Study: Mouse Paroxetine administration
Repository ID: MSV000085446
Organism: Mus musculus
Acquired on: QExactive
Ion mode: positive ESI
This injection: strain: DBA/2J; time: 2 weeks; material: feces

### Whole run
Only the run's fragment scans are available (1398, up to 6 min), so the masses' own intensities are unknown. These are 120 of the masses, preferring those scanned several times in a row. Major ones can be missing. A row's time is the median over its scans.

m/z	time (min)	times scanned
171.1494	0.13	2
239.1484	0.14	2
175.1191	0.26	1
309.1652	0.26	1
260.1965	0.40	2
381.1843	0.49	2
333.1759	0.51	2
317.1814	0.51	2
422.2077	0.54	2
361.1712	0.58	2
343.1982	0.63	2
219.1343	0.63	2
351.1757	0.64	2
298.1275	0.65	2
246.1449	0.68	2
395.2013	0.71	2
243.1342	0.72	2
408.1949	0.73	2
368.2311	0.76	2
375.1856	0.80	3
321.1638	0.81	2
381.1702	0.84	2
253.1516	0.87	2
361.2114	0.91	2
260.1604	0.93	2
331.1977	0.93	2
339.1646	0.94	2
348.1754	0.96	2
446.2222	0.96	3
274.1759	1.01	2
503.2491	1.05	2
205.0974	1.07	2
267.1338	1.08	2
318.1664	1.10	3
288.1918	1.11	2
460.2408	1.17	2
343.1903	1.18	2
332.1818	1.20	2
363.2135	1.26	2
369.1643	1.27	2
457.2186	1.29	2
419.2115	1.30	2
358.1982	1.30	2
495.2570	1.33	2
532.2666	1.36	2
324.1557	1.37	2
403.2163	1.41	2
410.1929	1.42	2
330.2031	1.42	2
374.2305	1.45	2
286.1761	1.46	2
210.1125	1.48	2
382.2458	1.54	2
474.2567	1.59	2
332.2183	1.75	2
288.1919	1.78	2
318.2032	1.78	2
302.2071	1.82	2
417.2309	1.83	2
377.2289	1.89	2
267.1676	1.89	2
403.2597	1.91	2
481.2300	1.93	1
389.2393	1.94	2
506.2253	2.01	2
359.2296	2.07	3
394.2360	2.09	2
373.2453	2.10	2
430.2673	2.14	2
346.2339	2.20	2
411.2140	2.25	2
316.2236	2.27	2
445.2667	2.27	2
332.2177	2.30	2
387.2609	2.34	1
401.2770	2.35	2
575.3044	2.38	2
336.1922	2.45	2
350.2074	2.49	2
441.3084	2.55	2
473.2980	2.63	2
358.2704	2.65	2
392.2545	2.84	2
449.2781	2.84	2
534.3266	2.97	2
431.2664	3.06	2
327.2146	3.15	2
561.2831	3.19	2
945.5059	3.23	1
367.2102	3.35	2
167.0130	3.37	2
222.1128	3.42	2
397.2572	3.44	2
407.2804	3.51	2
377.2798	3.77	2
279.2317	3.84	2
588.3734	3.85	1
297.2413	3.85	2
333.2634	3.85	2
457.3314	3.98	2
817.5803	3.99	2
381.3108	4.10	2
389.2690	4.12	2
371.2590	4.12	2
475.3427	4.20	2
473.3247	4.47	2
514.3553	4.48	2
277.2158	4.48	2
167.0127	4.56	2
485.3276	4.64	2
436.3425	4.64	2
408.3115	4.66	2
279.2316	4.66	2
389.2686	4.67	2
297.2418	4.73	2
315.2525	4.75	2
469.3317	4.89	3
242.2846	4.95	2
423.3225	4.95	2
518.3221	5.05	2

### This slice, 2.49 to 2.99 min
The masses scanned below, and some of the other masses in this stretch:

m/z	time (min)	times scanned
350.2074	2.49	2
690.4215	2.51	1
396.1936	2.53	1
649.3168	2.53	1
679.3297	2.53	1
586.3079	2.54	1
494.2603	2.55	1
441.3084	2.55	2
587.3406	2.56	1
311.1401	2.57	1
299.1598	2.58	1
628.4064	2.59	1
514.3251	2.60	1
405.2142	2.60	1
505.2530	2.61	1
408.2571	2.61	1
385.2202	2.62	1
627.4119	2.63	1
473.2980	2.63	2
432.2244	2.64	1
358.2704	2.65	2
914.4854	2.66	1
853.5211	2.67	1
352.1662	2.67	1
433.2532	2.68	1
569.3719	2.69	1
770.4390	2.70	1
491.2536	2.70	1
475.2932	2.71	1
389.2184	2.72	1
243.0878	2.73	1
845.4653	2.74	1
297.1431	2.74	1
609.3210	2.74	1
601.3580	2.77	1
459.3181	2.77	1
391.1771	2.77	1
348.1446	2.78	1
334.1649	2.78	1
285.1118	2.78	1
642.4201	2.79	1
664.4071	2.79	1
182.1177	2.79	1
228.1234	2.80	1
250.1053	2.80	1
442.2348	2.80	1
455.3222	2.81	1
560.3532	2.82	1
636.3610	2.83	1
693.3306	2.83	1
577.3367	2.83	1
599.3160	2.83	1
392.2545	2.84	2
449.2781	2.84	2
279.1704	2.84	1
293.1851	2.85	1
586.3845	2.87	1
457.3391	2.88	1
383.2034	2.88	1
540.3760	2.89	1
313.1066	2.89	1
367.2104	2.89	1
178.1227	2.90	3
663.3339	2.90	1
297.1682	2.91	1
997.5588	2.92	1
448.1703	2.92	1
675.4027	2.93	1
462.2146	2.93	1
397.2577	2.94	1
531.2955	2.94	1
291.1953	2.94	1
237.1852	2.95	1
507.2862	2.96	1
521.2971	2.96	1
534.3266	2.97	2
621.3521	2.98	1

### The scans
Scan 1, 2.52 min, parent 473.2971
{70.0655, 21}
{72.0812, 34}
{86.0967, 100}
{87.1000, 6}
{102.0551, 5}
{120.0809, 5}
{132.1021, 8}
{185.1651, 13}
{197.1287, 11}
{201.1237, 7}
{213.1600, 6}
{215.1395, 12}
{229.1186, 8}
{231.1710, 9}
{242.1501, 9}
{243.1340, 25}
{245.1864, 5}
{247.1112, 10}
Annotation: Tentative composition C22H41N4O7+. Estimated probability 0.76.
Fragment ions:
70.0655 C4H8N+
72.0812 C4H10N+
86.0967 C5H12N+
102.0551 C4H8NO2+
132.1021 C6H14NO2+
185.1651 C10H21N2O+
197.1287 C10H17N2O2+
201.1237 C9H17N2O3+
213.1600 C11H21N2O2+
215.1395 C10H19N2O3+
229.1186 C10H17N2O4+
231.1710 C11H23N2O3+
242.1501 C11H20N3O3+
243.1340 C11H19N2O4+
245.1864 C12H25N2O3+
247.1112 C18H15O+

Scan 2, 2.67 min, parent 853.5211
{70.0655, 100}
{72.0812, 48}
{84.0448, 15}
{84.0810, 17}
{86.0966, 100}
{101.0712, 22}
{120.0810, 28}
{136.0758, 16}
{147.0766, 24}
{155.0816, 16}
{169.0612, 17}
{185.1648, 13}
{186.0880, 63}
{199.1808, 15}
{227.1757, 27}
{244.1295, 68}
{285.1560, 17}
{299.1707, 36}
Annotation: Fragments with one fitting formula: 101.0712 C4H9N2O+, 86.0966 C5H12N+, 84.0810 C5H10N+, 84.0448 C4H6NO+, 72.0812 C4H10N+, 70.0655 C4H8N+. No confident formula. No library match.

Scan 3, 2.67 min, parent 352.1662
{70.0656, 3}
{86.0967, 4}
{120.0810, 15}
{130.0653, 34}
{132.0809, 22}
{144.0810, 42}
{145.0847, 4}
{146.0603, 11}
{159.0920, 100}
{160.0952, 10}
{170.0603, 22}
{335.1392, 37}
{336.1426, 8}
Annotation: C20H21N3O3, seen as [M+H]+. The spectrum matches Trp-Phe, NC(Cc1c[nH]c2ccccc12)C(=O)NC(Cc1ccccc1)C(=O)O (MSI level 2). (Organic acids and derivatives / Carboxylic acids and derivatives).
Fragment ions:
130.0653 C9H8N+ indolylmethyl (quinolinium)
132.0809 C9H10N+ from *Cc1c[nH]c2ccccc12
144.0810 C10H10N+
146.0603 C9H8NO+
159.0920 C10H11N2+ tryptophan immonium
170.0603 C11H8NO+
335.1392 C20H19N2O3+ (NH3 lost)

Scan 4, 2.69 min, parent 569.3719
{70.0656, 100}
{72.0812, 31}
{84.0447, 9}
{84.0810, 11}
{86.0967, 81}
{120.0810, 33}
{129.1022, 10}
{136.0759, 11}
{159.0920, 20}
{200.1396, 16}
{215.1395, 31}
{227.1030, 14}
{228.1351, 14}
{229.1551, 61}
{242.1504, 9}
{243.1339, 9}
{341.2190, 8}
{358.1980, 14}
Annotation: Fragments with one fitting formula: 86.0967 C5H12N+, 84.0810 C5H10N+, 84.0447 C4H6NO+, 72.0812 C4H10N+, 70.0656 C4H8N+. No confident formula. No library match.

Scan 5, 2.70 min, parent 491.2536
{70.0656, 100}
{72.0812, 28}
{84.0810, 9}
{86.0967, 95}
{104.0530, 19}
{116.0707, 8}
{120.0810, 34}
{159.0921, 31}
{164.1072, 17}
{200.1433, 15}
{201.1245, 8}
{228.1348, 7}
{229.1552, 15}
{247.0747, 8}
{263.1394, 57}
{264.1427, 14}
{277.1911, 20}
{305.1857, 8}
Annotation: Fragments with one fitting formula: 116.0707 C5H10NO2+, 86.0967 C5H12N+, 84.0810 C5H10N+, 72.0812 C4H10N+, 70.0656 C4H8N+. Tentative formulas, best first: C29H35N2O5+, score 0.31. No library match.

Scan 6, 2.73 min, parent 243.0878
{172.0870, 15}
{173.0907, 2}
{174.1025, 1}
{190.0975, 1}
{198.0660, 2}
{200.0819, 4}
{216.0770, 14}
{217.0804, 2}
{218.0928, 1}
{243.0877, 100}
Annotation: Putatively lumichrome (C12H10N4O2, [M+H]+): Cc1cc2nc3[nH]c(=O)[nH]c(=O)c3nc2cc1C. Belongs to Organoheterocyclic compounds / Pteridines and derivatives.
Fragment ions:
172.0870 C10H10N3+ (C2HNO2 lost)
198.0660 C11H8N3O+ (CH3NO lost)
200.0819 C11H10N3O+ (HNCO lost)
216.0770 C11H10N3O2+ (HCN lost)
243.0877 C12H11N4O2+ (precursor)

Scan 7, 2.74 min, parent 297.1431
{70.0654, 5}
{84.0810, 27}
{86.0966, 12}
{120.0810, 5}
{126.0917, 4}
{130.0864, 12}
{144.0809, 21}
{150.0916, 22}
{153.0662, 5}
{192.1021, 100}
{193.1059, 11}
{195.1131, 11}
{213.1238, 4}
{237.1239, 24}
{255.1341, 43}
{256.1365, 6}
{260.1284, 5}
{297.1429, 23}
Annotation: Ion C14H21N2O5+, likely [M+H]+ of C14H20N2O5; structure open. Estimated probability 0.92. Likely class: Carboxylic acids and derivatives.
Fragment ions:
70.0654 C4H8N+
84.0810 C5H10N+
86.0966 C5H12N+
126.0917 C7H12NO+
130.0864 C6H12NO2+
144.0809 C10H10N+
150.0916 C9H12NO+
153.0662 C7H9N2O2+
192.1021 C11H14NO2+
195.1131 C10H15N2O2+
213.1238 C10H17N2O3+ (C4H4O2 lost)
237.1239 C12H17N2O3+ (C2H4O2 lost)
255.1341 C12H19N2O4+ (C2H2O lost)
297.1429 C14H21N2O5+ (precursor)

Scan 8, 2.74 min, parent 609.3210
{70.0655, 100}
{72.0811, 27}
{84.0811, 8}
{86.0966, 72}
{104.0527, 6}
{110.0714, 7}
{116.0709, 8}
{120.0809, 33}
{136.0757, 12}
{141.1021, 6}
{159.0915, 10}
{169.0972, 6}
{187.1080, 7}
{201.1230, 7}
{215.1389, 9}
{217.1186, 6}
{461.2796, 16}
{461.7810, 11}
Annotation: Fragments with one fitting formula: 159.0915 C10H11N2+, 116.0709 C5H10NO2+, 86.0966 C5H12N+, 84.0811 C5H10N+, 72.0811 C4H10N+, 70.0655 C4H8N+. No confident formula. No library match.

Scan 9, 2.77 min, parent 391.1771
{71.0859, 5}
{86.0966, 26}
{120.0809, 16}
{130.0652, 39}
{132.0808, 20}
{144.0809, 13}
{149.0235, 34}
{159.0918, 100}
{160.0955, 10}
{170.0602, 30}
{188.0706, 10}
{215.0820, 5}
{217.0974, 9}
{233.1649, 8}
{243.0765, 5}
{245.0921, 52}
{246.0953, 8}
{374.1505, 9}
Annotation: Putatively H-trp-trp-oh (C22H22N4O3, [M+H]+): NC(Cc1c[nH]c2ccccc12)C(=O)NC(Cc1c[nH]c2ccccc12)C(=O)O. Belongs to Carboxylic acids and derivatives.
Fragment ions:
71.0859 C5H11+
86.0966 C5H12N+
130.0652 C9H8N+ indolylmethyl (quinolinium)
132.0808 C9H10N+ from *Cc1c[nH]c2ccccc12
144.0809 C10H10N+
149.0235 C8H5O3+
159.0918 C10H11N2+ tryptophan immonium
170.0602 C11H8NO+
188.0706 C11H10NO2+ from *C(Cc1c[nH]c2ccccc12)C(=O)O
215.0820 C12H11N2O2+
217.0974 C12H13N2O2+
243.0765 C13H11N2O3+
245.0921 C13H13N2O3+
374.1505 C22H20N3O3+ (NH3 lost)

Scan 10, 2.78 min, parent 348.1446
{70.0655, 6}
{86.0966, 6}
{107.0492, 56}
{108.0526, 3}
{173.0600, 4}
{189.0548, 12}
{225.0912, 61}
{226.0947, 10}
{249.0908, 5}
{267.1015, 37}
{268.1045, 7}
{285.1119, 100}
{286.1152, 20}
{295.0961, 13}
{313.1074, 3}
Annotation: Ion C18H22NO6+, likely [M+NH4]+ of C18H18O6; structure open. Estimated probability 0.99.
Fragment ions:
107.0492 C7H7O+
173.0600 C11H9O2+
189.0548 C11H9O3+
225.0912 C15H13O2+
249.0908 C17H13O2+
267.1015 C17H15O3+
285.1119 C17H17O4+ (CH5NO2 lost)
295.0961 C18H15O4+ (2 H2O + NH3 lost)

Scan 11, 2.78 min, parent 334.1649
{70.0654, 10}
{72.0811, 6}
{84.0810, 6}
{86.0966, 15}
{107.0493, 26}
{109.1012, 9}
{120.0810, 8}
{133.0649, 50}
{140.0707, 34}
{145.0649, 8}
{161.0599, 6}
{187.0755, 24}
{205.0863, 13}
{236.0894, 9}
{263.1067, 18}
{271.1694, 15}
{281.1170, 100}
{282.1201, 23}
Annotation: Ion formula C18H24NO5+; adduct and structure open. Estimated probability 0.99.
Fragment ions:
107.0493 C7H7O+
109.1012 C8H13+
133.0649 C9H9O+
145.0649 C10H9O+
161.0599 C10H9O2+
187.0755 C12H11O2+
205.0863 C12H13O3+
263.1067 C18H15O2+
281.1170 C18H17O3+ (2 H2O + NH3 lost)

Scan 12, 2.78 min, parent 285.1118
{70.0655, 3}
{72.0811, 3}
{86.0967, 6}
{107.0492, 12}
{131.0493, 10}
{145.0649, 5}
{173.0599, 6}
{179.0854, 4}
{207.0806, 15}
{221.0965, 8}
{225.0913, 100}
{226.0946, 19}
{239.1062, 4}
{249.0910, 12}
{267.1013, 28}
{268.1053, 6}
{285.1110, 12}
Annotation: Ion formula C17H17O4+; adduct and structure open. Estimated probability 1.00.
Fragment ions:
107.0492 C7H7O+
131.0493 C9H7O+
145.0649 C10H9O+
173.0599 C11H9O2+
207.0806 C15H11O+ (C2H6O3 lost)
221.0965 C16H13O+ (CH2O2 + H2O lost)
225.0913 C15H13O2+ (C2H4O2 lost)
249.0910 C17H13O2+ (2 H2O lost)
267.1013 C17H15O3+ (H2O lost)
285.1110 C17H17O4+ (precursor)

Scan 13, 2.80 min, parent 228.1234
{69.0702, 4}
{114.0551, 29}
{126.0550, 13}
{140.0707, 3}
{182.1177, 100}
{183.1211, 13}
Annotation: Ion C11H18NO4+, likely [M+H]+ of C11H17NO4; structure open. Estimated probability 0.99. Likely class: Carboxylic acids and derivatives.
Possible structures for C11H17NO4 [M+H]+ (probability):
0.15 2-(2,6-dioxopiperidin-1-yl)-4-methylpentanoic acid, CC(C)CC(C(=O)O)N1C(=O)CCCC1=O
0.14 2-(2,6-dioxopiperidin-1-yl)-3-methylpentanoic acid, CCC(C)C(C(=O)O)N1C(=O)CCCC1=O
0.08 2-(2,6-dioxopiperidin-1-yl)hexanoic acid, CCCCC(C(=O)O)N1C(=O)CCCC1=O
0.63 something else
Fragment ions:
114.0551 C5H8NO2+
126.0550 C6H8NO2+
182.1177 C10H16NO2+ (CH2O2 lost)

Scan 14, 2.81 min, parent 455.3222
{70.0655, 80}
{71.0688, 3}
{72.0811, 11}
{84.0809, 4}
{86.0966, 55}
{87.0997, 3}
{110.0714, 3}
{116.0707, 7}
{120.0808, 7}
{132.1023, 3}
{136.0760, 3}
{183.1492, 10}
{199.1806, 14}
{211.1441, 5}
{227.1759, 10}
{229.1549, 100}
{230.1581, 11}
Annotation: Ion formula C23H43N4O5+; adduct and structure open. Estimated probability 1.00. Likely class: Polypeptides.
Fragment ions:
70.0655 C4H8N+
72.0811 C4H10N+
84.0809 C5H10N+
86.0966 C5H12N+
116.0707 C5H10NO2+
183.1492 C10H19N2O+
199.1806 C11H23N2O+
211.1441 C11H19N2O2+
227.1759 C12H23N2O2+
229.1549 C11H21N2O3+

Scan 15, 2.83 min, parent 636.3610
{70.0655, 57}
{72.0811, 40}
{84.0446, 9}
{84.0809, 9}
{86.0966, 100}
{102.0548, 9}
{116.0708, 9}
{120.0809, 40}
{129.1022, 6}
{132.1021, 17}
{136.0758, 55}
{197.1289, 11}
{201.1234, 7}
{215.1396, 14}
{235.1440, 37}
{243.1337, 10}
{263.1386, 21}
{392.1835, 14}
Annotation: Fragments with one fitting formula: 116.0708 C5H10NO2+, 102.0548 C4H8NO2+, 86.0966 C5H12N+, 84.0809 C5H10N+, 84.0446 C4H6NO+, 72.0811 C4H10N+, 70.0655 C4H8N+. No confident formula. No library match.

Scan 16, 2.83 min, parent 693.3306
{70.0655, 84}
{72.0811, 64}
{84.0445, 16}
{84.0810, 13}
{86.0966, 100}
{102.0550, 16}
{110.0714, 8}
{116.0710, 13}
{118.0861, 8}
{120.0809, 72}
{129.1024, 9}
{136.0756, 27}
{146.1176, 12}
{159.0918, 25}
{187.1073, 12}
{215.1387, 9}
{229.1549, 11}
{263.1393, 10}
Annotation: Fragments with one fitting formula: 159.0918 C10H11N2+, 118.0861 C5H12NO2+, 116.0710 C5H10NO2+, 102.0550 C4H8NO2+, 86.0966 C5H12N+, 84.0810 C5H10N+, 84.0445 C4H6NO+, 72.0811 C4H10N+, 70.0655 C4H8N+. No confident formula. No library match.

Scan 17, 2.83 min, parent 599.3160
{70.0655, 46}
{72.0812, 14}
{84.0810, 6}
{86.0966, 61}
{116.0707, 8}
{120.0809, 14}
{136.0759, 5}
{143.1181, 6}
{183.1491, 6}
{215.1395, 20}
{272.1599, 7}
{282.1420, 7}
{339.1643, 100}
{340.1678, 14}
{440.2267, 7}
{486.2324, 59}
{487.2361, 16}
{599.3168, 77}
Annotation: Ion C28H44N6NaO7+, likely [M+Na]+ of C28H44N6O7; structure open. Estimated probability 0.95. Likely class: Polypeptides.
Fragment ions:
70.0655 C4H8N+
72.0812 C4H10N+
84.0810 C5H10N+
86.0966 C5H12N+
116.0707 C5H10NO2+
136.0759 C8H10NO+
143.1181 C7H15N2O+
183.1491 C10H19N2O+
599.3168 C28H44N6NaO7+ (precursor)

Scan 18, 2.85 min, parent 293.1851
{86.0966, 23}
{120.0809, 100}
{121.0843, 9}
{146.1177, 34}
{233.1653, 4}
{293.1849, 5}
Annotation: Ion C16H25N2O3+, likely [M+H]+ of C16H24N2O3; structure open. Estimated probability 0.98. Likely class: Carboxylic acids and derivatives.
Possible structures for C16H24N2O3 [M+H]+ (probability):
0.20 COC(=O)C(CC(C)C)NC(=O)C(N)Cc1ccccc1
0.80 something else
Fragment ions:
86.0966 C5H12N+
146.1177 C7H16NO2+
293.1849 C16H25N2O3+ (precursor)

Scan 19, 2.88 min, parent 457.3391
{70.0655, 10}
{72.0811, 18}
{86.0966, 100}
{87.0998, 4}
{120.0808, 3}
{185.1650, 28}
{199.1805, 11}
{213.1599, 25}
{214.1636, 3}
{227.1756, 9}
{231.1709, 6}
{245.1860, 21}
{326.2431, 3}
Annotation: Ion C23H45N4O5+, likely [M+H]+ of C23H44N4O5; structure open. Estimated probability 1.00.
Fragment ions:
70.0655 C4H8N+
72.0811 C4H10N+
86.0966 C5H12N+
185.1650 C10H21N2O+
199.1805 C11H23N2O+
213.1599 C11H21N2O2+
227.1756 C12H23N2O2+
231.1709 C11H23N2O3+
245.1860 C12H25N2O3+

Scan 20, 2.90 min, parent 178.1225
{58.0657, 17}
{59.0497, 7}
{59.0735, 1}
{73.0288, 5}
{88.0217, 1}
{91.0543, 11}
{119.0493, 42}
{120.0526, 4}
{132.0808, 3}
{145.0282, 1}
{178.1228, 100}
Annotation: [M]+ of C11H16NO; best candidate, uncertain: trimethyl(phenacyl)azanium, C[N+](C)(C)CC(=O)c1ccccc1. Estimated probability 0.54.
Possible structures for C11H16NO [M]+ (probability):
0.54 trimethyl(phenacyl)azanium, C[N+](C)(C)CC(=O)c1ccccc1
0.46 something else
Fragment ions:
58.0657 C3H8N+
59.0497 C3H7O+
91.0543 C7H7+ (C4H9NO lost)
119.0493 C8H7O+ (C3H9N lost)
132.0808 C9H10N+ (C2H6O lost)
178.1228 C11H16NO+ (precursor)

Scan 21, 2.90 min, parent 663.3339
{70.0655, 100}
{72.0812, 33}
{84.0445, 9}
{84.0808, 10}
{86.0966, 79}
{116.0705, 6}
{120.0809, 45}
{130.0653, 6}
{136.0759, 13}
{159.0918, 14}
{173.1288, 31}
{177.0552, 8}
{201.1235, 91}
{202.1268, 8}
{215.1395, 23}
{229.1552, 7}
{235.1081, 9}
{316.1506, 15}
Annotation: Fragments with one fitting formula: 159.0918 C10H11N2+, 130.0653 C9H8N+, 116.0705 C5H10NO2+, 86.0966 C5H12N+, 84.0808 C5H10N+, 84.0445 C4H6NO+, 72.0812 C4H10N+, 70.0655 C4H8N+. Tentative formulas, best first: C30H51N2O14+, score 0.08. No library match.

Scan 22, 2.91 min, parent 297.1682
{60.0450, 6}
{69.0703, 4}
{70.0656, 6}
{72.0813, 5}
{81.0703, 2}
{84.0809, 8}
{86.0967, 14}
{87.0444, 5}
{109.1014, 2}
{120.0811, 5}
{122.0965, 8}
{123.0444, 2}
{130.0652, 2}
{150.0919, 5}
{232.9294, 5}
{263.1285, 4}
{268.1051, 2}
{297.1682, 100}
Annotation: Fragments with one fitting formula: 150.0919 C9H12NO+, 130.0652 C9H8N+, 122.0965 C8H12N+, 109.1014 C8H13+, 87.0444 C4H7O2+, 86.0967 C5H12N+, 84.0809 C5H10N+, 81.0703 C6H9+, 72.0813 C4H10N+, 70.0656 C4H8N+, 69.0703 C5H9+, 60.0450 C2H6NO+. No confident formula. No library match.

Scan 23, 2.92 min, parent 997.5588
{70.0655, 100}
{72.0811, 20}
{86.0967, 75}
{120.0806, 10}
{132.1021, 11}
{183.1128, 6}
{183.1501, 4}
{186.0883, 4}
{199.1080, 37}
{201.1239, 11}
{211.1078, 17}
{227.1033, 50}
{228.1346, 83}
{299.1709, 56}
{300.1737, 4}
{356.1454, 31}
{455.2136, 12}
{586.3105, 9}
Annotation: Fragments with one fitting formula: 86.0967 C5H12N+, 72.0811 C4H10N+, 70.0655 C4H8N+. No confident formula. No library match.

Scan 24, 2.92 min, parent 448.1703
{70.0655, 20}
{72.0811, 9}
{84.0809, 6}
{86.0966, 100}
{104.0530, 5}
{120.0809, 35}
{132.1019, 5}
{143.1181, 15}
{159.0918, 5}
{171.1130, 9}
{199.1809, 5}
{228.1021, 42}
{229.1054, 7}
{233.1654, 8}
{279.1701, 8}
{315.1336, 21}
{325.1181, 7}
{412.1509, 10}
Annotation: Fragments with one fitting formula: 86.0966 C5H12N+, 84.0809 C5H10N+, 72.0811 C4H10N+, 70.0655 C4H8N+. No confident formula. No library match.

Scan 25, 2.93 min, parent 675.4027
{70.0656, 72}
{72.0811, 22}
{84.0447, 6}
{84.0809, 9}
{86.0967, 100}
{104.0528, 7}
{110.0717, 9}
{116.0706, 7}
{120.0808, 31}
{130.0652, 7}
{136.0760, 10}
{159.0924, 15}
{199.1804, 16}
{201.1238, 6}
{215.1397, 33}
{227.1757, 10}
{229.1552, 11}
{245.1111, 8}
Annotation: Fragments with one fitting formula: 130.0652 C9H8N+, 116.0706 C5H10NO2+, 86.0967 C5H12N+, 84.0809 C5H10N+, 84.0447 C4H6NO+, 72.0811 C4H10N+, 70.0656 C4H8N+. No confident formula. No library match.

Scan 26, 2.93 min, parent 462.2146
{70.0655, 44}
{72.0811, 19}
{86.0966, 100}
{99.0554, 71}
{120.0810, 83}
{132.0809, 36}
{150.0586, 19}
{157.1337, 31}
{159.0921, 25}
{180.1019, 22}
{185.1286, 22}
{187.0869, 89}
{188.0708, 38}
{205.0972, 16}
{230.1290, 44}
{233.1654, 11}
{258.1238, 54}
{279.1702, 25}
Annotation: [M+H]+ of C25H27N5O4; probably CC(N)C(=O)NC(Cc1c[nH]c2ccccc12)C(=O)NC(Cc1c[nH]c2ccccc12)C(=O)O or a near isomer. Estimated probability 0.75. Likely class: Polypeptides.
Fragment ions:
70.0655 C4H8N+
72.0811 C4H10N+
86.0966 C5H12N+
99.0554 C4H7N2O+
132.0809 C9H10N+
157.1337 C8H17N2O+
159.0921 C10H11N2+
180.1019 C10H14NO2+
185.1286 C9H17N2O2+
187.0869 C11H11N2O+
188.0708 C11H10NO2+
205.0972 C11H13N2O2+
230.1290 C13H16N3O+
233.1654 C14H21N2O+
258.1238 C14H16N3O2+
279.1702 C15H23N2O3+

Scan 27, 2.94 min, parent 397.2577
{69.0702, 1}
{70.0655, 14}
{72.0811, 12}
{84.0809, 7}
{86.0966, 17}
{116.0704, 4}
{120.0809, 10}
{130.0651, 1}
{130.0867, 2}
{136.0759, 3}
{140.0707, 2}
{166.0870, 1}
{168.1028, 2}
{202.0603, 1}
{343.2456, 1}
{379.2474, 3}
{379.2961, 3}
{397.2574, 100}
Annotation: Mass differences fit H2O to 379.2474. Fragments with one fitting formula: 130.0651 C9H8N+, 116.0704 C5H10NO2+, 86.0966 C5H12N+, 84.0809 C5H10N+, 72.0811 C4H10N+, 70.0655 C4H8N+, 69.0702 C5H9+. No confident formula. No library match.

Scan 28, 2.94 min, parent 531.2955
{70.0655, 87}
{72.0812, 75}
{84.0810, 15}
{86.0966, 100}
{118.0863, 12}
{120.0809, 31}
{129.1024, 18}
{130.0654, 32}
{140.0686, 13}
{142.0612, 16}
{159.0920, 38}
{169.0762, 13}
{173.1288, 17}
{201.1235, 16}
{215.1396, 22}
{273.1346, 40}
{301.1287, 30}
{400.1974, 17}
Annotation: Ion C26H39N6O6+, likely [M+H]+ of C26H38N6O6; structure open. Estimated probability 0.80.
Possible structures for C26H38N6O6 [M+H]+ (probability):
0.07 CCC(C)C(NC(=O)C(NC(=O)C(Cc1c[nH]c2ccccc12)NC(=O)C(N)CC(N)=O)C(C)C)C(=O)O (in silico)
0.04 CC(C)CC(NC(=O)C(NC(=O)C(Cc1c[nH]c2ccccc12)NC(=O)C(N)CC(N)=O)C(C)C)C(=O)O (in silico)
0.89 something else
Fragment ions:
70.0655 C4H8N+
72.0812 C4H10N+
84.0810 C5H10N+
86.0966 C5H12N+
118.0863 C5H12NO2+
130.0654 C9H8N+
140.0686 C5H8N4O+•
142.0612 C5H8N3O2+
159.0920 C10H11N2+
169.0762 C11H9N2+
173.1288 C8H17N2O2+
201.1235 C9H17N2O3+
215.1396 C10H19N2O3+
301.1287 C15H17N4O3+
400.1974 C20H26N5O4+

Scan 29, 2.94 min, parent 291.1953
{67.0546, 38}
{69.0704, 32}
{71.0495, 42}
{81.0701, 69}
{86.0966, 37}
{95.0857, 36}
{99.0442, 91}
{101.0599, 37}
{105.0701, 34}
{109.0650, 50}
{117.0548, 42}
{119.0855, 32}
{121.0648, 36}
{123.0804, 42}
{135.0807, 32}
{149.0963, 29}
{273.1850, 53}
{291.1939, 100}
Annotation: Mass differences fit H2O to 273.1850. Fragments with one fitting formula: 119.0855 C9H11+, 117.0548 C5H9O3+, 105.0701 C8H9+, 95.0857 C7H11+, 86.0966 C5H12N+, 81.0701 C6H9+, 69.0704 C5H9+, 67.0546 C5H7+. No confident formula. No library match.

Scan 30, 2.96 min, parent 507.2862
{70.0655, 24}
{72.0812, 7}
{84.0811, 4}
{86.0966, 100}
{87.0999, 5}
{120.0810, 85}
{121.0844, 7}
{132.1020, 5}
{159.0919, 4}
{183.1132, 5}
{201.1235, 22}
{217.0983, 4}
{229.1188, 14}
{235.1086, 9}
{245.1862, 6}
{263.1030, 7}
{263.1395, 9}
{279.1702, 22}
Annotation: Ion C25H39N4O7+, likely [M+H]+ of C25H38N4O7; structure open. Estimated probability 0.80.
Fragment ions:
70.0655 C4H8N+
72.0812 C4H10N+
86.0966 C5H12N+
132.1020 C6H14NO2+
183.1132 C9H15N2O2+
201.1235 C9H17N2O3+
217.0983 C12H13N2O2+
229.1188 C10H17N2O4+
235.1086 C12H15N2O3+
245.1862 C12H25N2O3+
263.1030 C13H15N2O4+
263.1395 C14H19N2O3+
279.1702 C15H23N2O3+

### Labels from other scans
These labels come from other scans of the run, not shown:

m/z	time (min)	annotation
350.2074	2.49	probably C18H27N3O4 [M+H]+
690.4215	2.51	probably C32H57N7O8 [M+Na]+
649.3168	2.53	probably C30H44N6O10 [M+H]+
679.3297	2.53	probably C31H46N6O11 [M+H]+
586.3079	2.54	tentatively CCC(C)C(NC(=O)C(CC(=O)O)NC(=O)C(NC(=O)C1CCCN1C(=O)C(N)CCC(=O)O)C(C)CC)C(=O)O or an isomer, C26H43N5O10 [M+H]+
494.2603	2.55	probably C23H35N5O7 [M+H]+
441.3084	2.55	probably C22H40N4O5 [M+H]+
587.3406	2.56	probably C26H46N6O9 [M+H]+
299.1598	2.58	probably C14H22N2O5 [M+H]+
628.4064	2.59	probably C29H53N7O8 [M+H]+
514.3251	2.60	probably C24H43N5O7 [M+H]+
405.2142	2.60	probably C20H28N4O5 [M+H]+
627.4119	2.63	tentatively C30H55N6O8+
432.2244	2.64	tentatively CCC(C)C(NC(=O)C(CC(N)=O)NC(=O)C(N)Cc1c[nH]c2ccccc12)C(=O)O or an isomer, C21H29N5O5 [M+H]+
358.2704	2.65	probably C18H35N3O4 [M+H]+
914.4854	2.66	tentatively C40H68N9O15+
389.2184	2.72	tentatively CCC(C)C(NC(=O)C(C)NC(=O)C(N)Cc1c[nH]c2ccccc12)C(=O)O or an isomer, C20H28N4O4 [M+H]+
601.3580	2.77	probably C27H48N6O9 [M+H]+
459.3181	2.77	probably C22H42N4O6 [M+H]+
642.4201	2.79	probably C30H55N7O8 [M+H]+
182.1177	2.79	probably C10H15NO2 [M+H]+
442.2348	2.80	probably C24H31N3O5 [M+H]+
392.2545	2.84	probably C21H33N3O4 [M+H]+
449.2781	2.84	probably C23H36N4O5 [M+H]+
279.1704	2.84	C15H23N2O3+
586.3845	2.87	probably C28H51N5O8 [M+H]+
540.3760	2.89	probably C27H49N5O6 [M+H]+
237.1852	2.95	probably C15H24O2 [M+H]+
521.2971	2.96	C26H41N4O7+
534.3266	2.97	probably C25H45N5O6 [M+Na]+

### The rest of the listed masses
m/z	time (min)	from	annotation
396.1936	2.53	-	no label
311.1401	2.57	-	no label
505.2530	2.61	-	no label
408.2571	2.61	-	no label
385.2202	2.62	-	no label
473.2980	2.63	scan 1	tentatively C22H41N4O7+
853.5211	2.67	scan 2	no label
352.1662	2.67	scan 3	putatively Trp-Phe, C20H21N3O3 [M+H]+
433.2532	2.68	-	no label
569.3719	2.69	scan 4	no label
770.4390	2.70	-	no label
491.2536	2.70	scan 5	no label
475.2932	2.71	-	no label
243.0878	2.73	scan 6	putatively lumichrome, C12H10N4O2 [M+H]+
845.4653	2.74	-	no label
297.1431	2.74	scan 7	probably C14H20N2O5 [M+H]+
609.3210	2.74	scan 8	no label
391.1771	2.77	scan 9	putatively H-trp-trp-oh, C22H22N4O3 [M+H]+
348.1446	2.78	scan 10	probably C18H18O6 [M+NH4]+
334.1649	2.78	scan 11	C18H24NO5+
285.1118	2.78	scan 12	C17H17O4+
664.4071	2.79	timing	probably [M+Na]+ of the molecule that gives 642.4201 (C30H55N7O8)
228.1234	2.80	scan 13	probably C11H17NO4 [M+H]+
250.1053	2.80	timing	probably [M+Na]+ of the molecule that gives 228.1234 (C11H17NO4)
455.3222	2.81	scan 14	C23H43N4O5+
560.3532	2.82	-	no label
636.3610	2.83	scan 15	no label
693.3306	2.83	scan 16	no label
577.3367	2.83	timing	probably [M+H]+ of the molecule that gives 599.3160 (C28H44N6O7)
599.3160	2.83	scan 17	probably C28H44N6O7 [M+Na]+
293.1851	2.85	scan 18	probably C16H24N2O3 [M+H]+
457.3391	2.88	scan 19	probably C23H44N4O5 [M+H]+
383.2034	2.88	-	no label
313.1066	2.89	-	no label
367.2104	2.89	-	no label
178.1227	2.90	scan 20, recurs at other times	tentatively trimethyl(phenacyl)azanium, C11H16NO [M]+ (perhaps background, or a peak's tail)
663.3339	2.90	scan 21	no label
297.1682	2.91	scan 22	no label
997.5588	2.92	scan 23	no label
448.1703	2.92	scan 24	no label
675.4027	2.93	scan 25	no label
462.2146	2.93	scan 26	likely CC(N)C(=O)NC(Cc1c[nH]c2ccccc12)C(=O)NC(Cc1c[nH]c2ccccc12)C(=O)O or an isomer, C25H27N5O4 [M+H]+
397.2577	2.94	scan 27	no label
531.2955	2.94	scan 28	probably C26H38N6O6 [M+H]+
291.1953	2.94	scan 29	no label
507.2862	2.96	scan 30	probably C25H38N4O7 [M+H]+
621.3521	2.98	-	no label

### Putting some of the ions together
- At 2.79 min, 2 masses probably come from one molecule, C30H55N7O8: 642.4201 [M+H]+ and 664.4071 [M+Na]+.
- At 2.80 min, 2 masses probably come from one molecule, C11H17NO4: 228.1234 [M+H]+ and 250.1053 [M+Na]+.
- At 2.83 min, 2 masses probably come from one molecule, C28H44N6O7: 599.3160 [M+Na]+ and 577.3367 [M+H]+.